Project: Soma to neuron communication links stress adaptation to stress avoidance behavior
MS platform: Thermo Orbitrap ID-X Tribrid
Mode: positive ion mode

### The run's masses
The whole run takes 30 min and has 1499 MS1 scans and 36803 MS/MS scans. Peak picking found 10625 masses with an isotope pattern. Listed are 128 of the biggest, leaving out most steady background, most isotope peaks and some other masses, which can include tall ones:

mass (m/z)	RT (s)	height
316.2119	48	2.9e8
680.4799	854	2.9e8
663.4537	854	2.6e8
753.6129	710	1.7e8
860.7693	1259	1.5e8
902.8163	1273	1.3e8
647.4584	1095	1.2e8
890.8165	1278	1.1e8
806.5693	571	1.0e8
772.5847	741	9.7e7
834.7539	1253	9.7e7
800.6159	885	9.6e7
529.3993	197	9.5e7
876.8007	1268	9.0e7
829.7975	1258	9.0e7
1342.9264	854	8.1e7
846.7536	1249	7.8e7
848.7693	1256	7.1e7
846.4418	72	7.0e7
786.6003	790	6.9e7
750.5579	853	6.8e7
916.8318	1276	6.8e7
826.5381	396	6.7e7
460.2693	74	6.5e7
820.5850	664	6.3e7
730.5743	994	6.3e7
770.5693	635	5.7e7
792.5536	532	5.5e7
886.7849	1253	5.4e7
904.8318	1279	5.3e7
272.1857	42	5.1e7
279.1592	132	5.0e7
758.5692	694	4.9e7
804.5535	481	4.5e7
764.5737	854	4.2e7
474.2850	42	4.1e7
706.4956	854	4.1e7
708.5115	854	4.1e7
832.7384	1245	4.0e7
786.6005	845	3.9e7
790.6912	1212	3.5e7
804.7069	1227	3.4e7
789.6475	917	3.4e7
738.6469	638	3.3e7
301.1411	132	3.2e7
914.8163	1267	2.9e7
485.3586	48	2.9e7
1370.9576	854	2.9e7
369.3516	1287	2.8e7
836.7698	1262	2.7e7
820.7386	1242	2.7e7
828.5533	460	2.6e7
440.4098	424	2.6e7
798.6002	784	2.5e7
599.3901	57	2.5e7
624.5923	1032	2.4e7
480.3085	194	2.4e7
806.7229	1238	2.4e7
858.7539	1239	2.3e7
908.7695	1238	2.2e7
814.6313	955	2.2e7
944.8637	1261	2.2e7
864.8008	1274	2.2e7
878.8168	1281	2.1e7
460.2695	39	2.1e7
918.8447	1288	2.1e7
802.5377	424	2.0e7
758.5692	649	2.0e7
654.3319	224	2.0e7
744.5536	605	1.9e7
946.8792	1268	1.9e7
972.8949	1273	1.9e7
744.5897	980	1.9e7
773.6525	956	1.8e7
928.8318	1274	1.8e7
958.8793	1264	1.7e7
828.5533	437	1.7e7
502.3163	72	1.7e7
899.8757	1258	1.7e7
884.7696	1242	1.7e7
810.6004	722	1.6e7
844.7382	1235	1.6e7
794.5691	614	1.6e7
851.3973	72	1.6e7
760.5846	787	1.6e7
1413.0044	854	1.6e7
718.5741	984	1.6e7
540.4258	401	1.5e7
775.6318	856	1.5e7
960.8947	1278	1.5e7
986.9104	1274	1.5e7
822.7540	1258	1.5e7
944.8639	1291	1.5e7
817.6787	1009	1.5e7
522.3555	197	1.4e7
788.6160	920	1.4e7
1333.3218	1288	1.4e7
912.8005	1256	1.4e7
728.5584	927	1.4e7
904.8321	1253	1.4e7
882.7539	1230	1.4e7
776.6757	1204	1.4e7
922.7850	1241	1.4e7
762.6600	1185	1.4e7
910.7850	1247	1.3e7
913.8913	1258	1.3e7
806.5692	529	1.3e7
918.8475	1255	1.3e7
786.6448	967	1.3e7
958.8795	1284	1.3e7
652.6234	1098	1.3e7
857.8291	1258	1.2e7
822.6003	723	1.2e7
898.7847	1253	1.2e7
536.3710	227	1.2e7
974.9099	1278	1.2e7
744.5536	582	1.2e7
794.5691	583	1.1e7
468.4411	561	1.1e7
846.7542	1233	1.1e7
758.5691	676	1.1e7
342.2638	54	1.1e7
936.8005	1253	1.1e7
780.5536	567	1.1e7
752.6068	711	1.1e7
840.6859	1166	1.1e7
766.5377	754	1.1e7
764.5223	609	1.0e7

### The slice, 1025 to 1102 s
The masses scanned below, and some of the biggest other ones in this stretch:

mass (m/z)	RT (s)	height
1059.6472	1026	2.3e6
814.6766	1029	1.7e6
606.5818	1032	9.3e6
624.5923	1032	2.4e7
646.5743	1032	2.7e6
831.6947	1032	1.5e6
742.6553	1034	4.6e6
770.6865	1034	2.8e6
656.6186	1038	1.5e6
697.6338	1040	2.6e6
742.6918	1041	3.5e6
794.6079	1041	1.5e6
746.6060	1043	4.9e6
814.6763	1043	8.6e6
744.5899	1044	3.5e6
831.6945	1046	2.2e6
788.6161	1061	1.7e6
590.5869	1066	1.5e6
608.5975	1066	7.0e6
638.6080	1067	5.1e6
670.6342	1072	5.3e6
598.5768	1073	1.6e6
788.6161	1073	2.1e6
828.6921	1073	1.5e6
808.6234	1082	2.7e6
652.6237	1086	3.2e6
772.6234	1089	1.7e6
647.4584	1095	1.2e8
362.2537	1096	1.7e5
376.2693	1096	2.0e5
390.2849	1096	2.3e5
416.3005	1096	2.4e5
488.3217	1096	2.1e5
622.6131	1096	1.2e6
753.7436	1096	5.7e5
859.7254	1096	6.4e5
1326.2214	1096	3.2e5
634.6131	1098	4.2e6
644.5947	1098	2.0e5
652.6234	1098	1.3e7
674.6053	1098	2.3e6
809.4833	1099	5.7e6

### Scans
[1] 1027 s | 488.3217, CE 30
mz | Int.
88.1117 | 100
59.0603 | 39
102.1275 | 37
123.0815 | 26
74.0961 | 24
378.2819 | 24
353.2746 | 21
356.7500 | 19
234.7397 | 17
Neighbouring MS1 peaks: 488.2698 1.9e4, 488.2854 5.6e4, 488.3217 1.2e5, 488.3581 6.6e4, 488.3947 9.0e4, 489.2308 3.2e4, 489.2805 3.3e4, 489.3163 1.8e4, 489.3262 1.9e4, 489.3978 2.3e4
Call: Small ions: 102.1275 C6H16N+, 88.1117 C5H14N+, 74.0961 C4H12N+, 59.0603 C2H7N2+. The spectrum may be mixed.

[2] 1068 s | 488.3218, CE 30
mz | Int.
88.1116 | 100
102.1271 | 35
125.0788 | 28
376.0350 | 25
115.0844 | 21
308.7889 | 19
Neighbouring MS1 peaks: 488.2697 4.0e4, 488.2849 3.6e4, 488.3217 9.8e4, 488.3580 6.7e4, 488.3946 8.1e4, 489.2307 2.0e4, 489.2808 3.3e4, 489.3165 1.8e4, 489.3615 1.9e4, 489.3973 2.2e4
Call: Small ions: 102.1271 C6H16N+, 88.1116 C5H14N+. Candidate ion formulas, none certain: C25H46NO8+ 0.37. The spectrum may be mixed.

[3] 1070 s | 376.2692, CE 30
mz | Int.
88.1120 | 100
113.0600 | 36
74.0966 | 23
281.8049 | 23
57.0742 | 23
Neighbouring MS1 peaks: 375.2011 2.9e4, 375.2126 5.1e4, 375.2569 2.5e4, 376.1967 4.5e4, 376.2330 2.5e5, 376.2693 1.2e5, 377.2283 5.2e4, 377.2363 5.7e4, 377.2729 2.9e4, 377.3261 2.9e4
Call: Ion formula probably C19H38NO6+. (p = 0.72) The spectrum may be mixed.
Annotated peaks: 113.0600: C6H9O2+ | 88.1120: C5H14N+ | 74.0966: C4H12N+

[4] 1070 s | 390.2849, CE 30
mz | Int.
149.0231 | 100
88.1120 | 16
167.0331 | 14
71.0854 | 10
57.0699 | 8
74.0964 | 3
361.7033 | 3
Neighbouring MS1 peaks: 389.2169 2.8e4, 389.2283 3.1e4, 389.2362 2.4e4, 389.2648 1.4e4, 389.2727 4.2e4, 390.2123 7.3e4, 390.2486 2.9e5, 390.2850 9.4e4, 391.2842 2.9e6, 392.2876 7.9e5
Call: Ion formula probably C20H40NO6+. Another ion of the same compound would help confirm this. (p = 0.86) The spectrum may be mixed.
Annotated peaks: 167.0331: C8H7O4+ | 149.0231: C8H5O3+ | 88.1120: C5H14N+ | 71.0854: C5H11+ | 57.0699: C4H9+

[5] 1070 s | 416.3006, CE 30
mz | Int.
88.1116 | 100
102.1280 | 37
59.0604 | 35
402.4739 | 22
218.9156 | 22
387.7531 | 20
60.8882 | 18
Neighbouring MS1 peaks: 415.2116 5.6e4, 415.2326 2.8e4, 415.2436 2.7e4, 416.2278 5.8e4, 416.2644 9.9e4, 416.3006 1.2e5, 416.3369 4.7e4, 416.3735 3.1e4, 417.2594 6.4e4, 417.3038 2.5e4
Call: Ion formula probably C22H42NO6+. A better scan would help confirm this. (p = 0.77) The spectrum may be mixed.
Annotated peaks: 102.1280: C6H16N+ | 88.1116: C5H14N+

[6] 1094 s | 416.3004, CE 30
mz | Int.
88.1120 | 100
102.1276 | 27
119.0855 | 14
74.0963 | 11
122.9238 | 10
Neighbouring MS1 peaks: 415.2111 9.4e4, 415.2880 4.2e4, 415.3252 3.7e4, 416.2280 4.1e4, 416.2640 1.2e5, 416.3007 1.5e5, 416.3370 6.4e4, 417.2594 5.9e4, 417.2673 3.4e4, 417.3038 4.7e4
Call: Ion formula probably C22H42NO6+. A better scan would help confirm this. (p = 0.83) The spectrum may be mixed.
Annotated peaks: 119.0855: C9H11+ | 102.1276: C6H16N+ | 88.1120: C5H14N+ | 74.0963: C4H12N+

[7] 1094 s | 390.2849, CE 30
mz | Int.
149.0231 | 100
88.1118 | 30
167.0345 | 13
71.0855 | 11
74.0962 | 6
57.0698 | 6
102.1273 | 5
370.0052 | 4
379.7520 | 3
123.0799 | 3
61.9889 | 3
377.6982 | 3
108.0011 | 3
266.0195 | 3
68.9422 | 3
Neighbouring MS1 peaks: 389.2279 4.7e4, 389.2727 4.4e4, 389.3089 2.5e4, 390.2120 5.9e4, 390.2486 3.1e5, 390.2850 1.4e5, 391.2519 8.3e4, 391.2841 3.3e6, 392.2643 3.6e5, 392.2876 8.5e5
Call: Ion formula probably C20H40NO6+. Another ion of the same compound would help confirm this. (p = 0.84) The spectrum may be mixed.
Annotated peaks: 167.0345: C8H7O4+ | 149.0231: C8H5O3+ | 102.1273: C6H16N+ | 88.1118: C5H14N+ | 74.0962: C4H12N+ | 71.0855: C5H11+ | 57.0698: C4H9+

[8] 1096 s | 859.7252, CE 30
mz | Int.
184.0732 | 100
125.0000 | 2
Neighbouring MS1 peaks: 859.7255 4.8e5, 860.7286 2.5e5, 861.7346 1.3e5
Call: Tentatively the lipid SM 44:1;O3 (C49H99N2O7P, [M+H]+). (p = 0.61).
Annotated peaks: 184.0732: C5H15NO4P+

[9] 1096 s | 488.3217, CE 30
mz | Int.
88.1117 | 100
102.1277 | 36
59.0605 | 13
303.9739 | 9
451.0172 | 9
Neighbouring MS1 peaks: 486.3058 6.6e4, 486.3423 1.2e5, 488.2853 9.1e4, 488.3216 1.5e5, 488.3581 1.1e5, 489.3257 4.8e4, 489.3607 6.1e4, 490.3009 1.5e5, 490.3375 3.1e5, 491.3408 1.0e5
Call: Small ions: 102.1277 C6H16N+, 88.1117 C5H14N+, 59.0605 C2H7N2+. The spectrum may be mixed.

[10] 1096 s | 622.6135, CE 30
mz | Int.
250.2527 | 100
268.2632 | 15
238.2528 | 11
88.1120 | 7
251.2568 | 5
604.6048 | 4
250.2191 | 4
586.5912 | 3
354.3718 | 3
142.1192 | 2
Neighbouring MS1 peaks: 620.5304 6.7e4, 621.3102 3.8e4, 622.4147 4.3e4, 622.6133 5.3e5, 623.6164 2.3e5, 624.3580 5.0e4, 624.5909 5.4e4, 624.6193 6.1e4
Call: The ion is C40H80NO3+. (p = 1.00). Class: Sphingolipids.
Annotated peaks: 268.2632: C17H34NO+ | 250.2527: C17H32N+ | 238.2528: C16H32N+ | 88.1120: C5H14N+

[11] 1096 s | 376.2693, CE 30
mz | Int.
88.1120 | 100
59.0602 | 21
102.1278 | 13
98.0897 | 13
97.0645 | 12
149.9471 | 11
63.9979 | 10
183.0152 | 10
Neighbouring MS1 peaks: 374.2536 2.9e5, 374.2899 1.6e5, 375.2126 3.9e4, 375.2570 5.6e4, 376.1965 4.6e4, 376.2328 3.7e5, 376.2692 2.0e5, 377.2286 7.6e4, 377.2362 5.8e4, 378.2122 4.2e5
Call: Small ions: 102.1278 C6H16N+, 97.0645 C6H9O+, 88.1120 C5H14N+, 59.0602 C2H7N2+. Candidate ion formulas, none certain: C19H38NO6+ 0.42. The spectrum may be mixed.

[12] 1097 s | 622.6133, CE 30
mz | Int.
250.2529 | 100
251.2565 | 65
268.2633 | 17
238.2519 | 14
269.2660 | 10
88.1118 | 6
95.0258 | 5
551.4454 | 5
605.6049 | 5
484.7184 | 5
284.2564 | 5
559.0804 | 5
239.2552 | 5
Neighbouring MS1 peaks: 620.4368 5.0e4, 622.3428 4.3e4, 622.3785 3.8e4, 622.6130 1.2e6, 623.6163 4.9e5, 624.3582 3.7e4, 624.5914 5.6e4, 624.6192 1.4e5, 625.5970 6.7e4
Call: Likely formula C40H79NO3 ([M+H]+, ion C40H80NO3+). (p = 0.98). Class: Sphingolipids.
Annotated peaks: 268.2633: C17H34NO+ | 250.2529: C17H32N+ | 238.2519: C16H32N+ | 88.1118: C5H14N+

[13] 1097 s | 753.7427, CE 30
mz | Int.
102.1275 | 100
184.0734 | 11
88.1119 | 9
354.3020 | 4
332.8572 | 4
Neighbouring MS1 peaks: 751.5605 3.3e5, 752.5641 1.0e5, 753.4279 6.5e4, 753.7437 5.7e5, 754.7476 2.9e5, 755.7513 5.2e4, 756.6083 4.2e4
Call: Small ions: 102.1275 C6H16N+, 88.1119 C5H14N+.

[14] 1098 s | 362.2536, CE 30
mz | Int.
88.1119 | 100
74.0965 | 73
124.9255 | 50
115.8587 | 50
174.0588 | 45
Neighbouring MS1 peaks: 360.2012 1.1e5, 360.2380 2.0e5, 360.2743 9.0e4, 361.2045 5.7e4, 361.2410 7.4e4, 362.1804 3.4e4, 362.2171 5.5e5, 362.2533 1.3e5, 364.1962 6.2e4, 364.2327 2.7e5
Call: Ion formula probably C18H36NO6+. A better scan would help confirm this. (p = 0.84) The spectrum may be mixed.
Annotated peaks: 88.1119: C5H14N+ | 74.0965: C4H12N+

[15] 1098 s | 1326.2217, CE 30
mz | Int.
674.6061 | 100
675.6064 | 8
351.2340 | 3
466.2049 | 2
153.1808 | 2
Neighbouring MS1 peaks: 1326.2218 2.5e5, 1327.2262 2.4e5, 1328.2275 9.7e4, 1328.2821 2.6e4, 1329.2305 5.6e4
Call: The ion is C82H162N2NaO8+. Another ion of the same compound would help confirm this. Some main peaks are unassigned, so the spectrum may be mixed.

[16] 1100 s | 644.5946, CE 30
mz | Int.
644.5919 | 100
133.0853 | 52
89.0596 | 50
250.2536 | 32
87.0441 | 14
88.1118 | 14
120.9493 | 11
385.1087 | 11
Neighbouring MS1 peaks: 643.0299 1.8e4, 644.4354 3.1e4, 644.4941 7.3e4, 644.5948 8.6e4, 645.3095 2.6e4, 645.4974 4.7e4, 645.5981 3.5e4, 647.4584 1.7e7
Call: Appears at about the same time as scan 12, and the two masses fit one molecule, C40H79NO3, as [M+H]+ there and [M+Na]+ here. Tentatively the lipid Cer 40:1;O2 (C40H79NO3, [M+Na]+). A better scan would help confirm this. (p = 0.66) The spectrum may be mixed.
Annotated peaks: 644.5919: C40H79NNaO3+ precursor | 88.1118: C5H14N+ | 87.0441: C4H7O2+

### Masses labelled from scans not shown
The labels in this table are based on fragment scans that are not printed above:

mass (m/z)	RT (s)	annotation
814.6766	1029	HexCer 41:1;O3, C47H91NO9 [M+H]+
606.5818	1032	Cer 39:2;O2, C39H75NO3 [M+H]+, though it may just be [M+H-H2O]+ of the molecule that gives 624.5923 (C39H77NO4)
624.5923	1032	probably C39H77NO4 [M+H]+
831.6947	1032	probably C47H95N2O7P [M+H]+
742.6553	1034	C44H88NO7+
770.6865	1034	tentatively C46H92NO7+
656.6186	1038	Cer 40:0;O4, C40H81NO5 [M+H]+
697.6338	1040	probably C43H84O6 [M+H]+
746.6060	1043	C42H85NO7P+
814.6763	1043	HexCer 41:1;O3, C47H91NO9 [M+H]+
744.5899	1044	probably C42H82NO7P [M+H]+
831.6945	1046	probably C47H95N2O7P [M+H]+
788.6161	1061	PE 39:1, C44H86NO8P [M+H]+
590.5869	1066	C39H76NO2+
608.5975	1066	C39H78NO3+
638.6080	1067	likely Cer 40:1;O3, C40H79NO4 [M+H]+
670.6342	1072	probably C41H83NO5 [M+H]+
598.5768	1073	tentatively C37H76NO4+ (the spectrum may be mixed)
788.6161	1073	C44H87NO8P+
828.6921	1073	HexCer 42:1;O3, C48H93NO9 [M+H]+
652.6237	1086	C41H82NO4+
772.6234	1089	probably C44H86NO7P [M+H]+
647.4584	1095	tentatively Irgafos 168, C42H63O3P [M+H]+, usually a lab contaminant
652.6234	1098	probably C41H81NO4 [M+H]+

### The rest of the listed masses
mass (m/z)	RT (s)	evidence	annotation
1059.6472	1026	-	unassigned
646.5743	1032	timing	probably [M+Na]+ of the molecule that gives 624.5923 (C39H77NO4)
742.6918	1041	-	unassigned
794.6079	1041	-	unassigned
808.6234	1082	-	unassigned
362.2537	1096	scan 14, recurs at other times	tentatively C18H36NO6+ (the spectrum may be mixed) (perhaps background, or a peak's tail)
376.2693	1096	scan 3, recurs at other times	tentatively C19H38NO6+ (the spectrum may be mixed) (perhaps background, or a peak's tail)
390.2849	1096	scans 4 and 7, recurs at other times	tentatively C20H40NO6+ (the spectrum may be mixed) (perhaps background, or a peak's tail)
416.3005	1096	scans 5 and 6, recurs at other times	tentatively C22H42NO6+ (the spectrum may be mixed) (perhaps background, or a peak's tail)
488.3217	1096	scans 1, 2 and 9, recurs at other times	unassigned (perhaps background, or a peak's tail)
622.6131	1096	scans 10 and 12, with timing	probably [M+H]+ of the molecule that gives 644.5947 (tentatively Cer 40:1;O2)
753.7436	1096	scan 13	unassigned
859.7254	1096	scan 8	tentatively SM 44:1;O3, C49H99N2O7P [M+H]+
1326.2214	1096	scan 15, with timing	probably [2M+Na]+ of the molecule that gives 652.6234 (C41H81NO4)
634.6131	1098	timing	probably [M+H-H2O]+ of the molecule that gives 652.6234 (C41H81NO4)
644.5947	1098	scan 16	tentatively Cer 40:1;O2, C40H79NO3 [M+Na]+ (the spectrum may be mixed)
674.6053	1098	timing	probably [M+Na]+ of the molecule that gives 652.6234 (C41H81NO4)
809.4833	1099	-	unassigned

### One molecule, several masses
- At 1032 s, 2 masses probably come from one molecule, C39H77NO4: 624.5923 [M+H]+ and 646.5743 [M+Na]+.
- At 1098 s, 2 masses probably come from one molecule, tentatively Cer 40:1;O2 (C40H79NO3): 644.5947 [M+Na]+ and 622.6131 [M+H]+.
- At 1098 s, 4 masses probably come from one molecule, C41H81NO4: 652.6234 [M+H]+, 674.6053 [M+Na]+, 634.6131 [M+H-H2O]+ and 1326.2214 [2M+Na]+.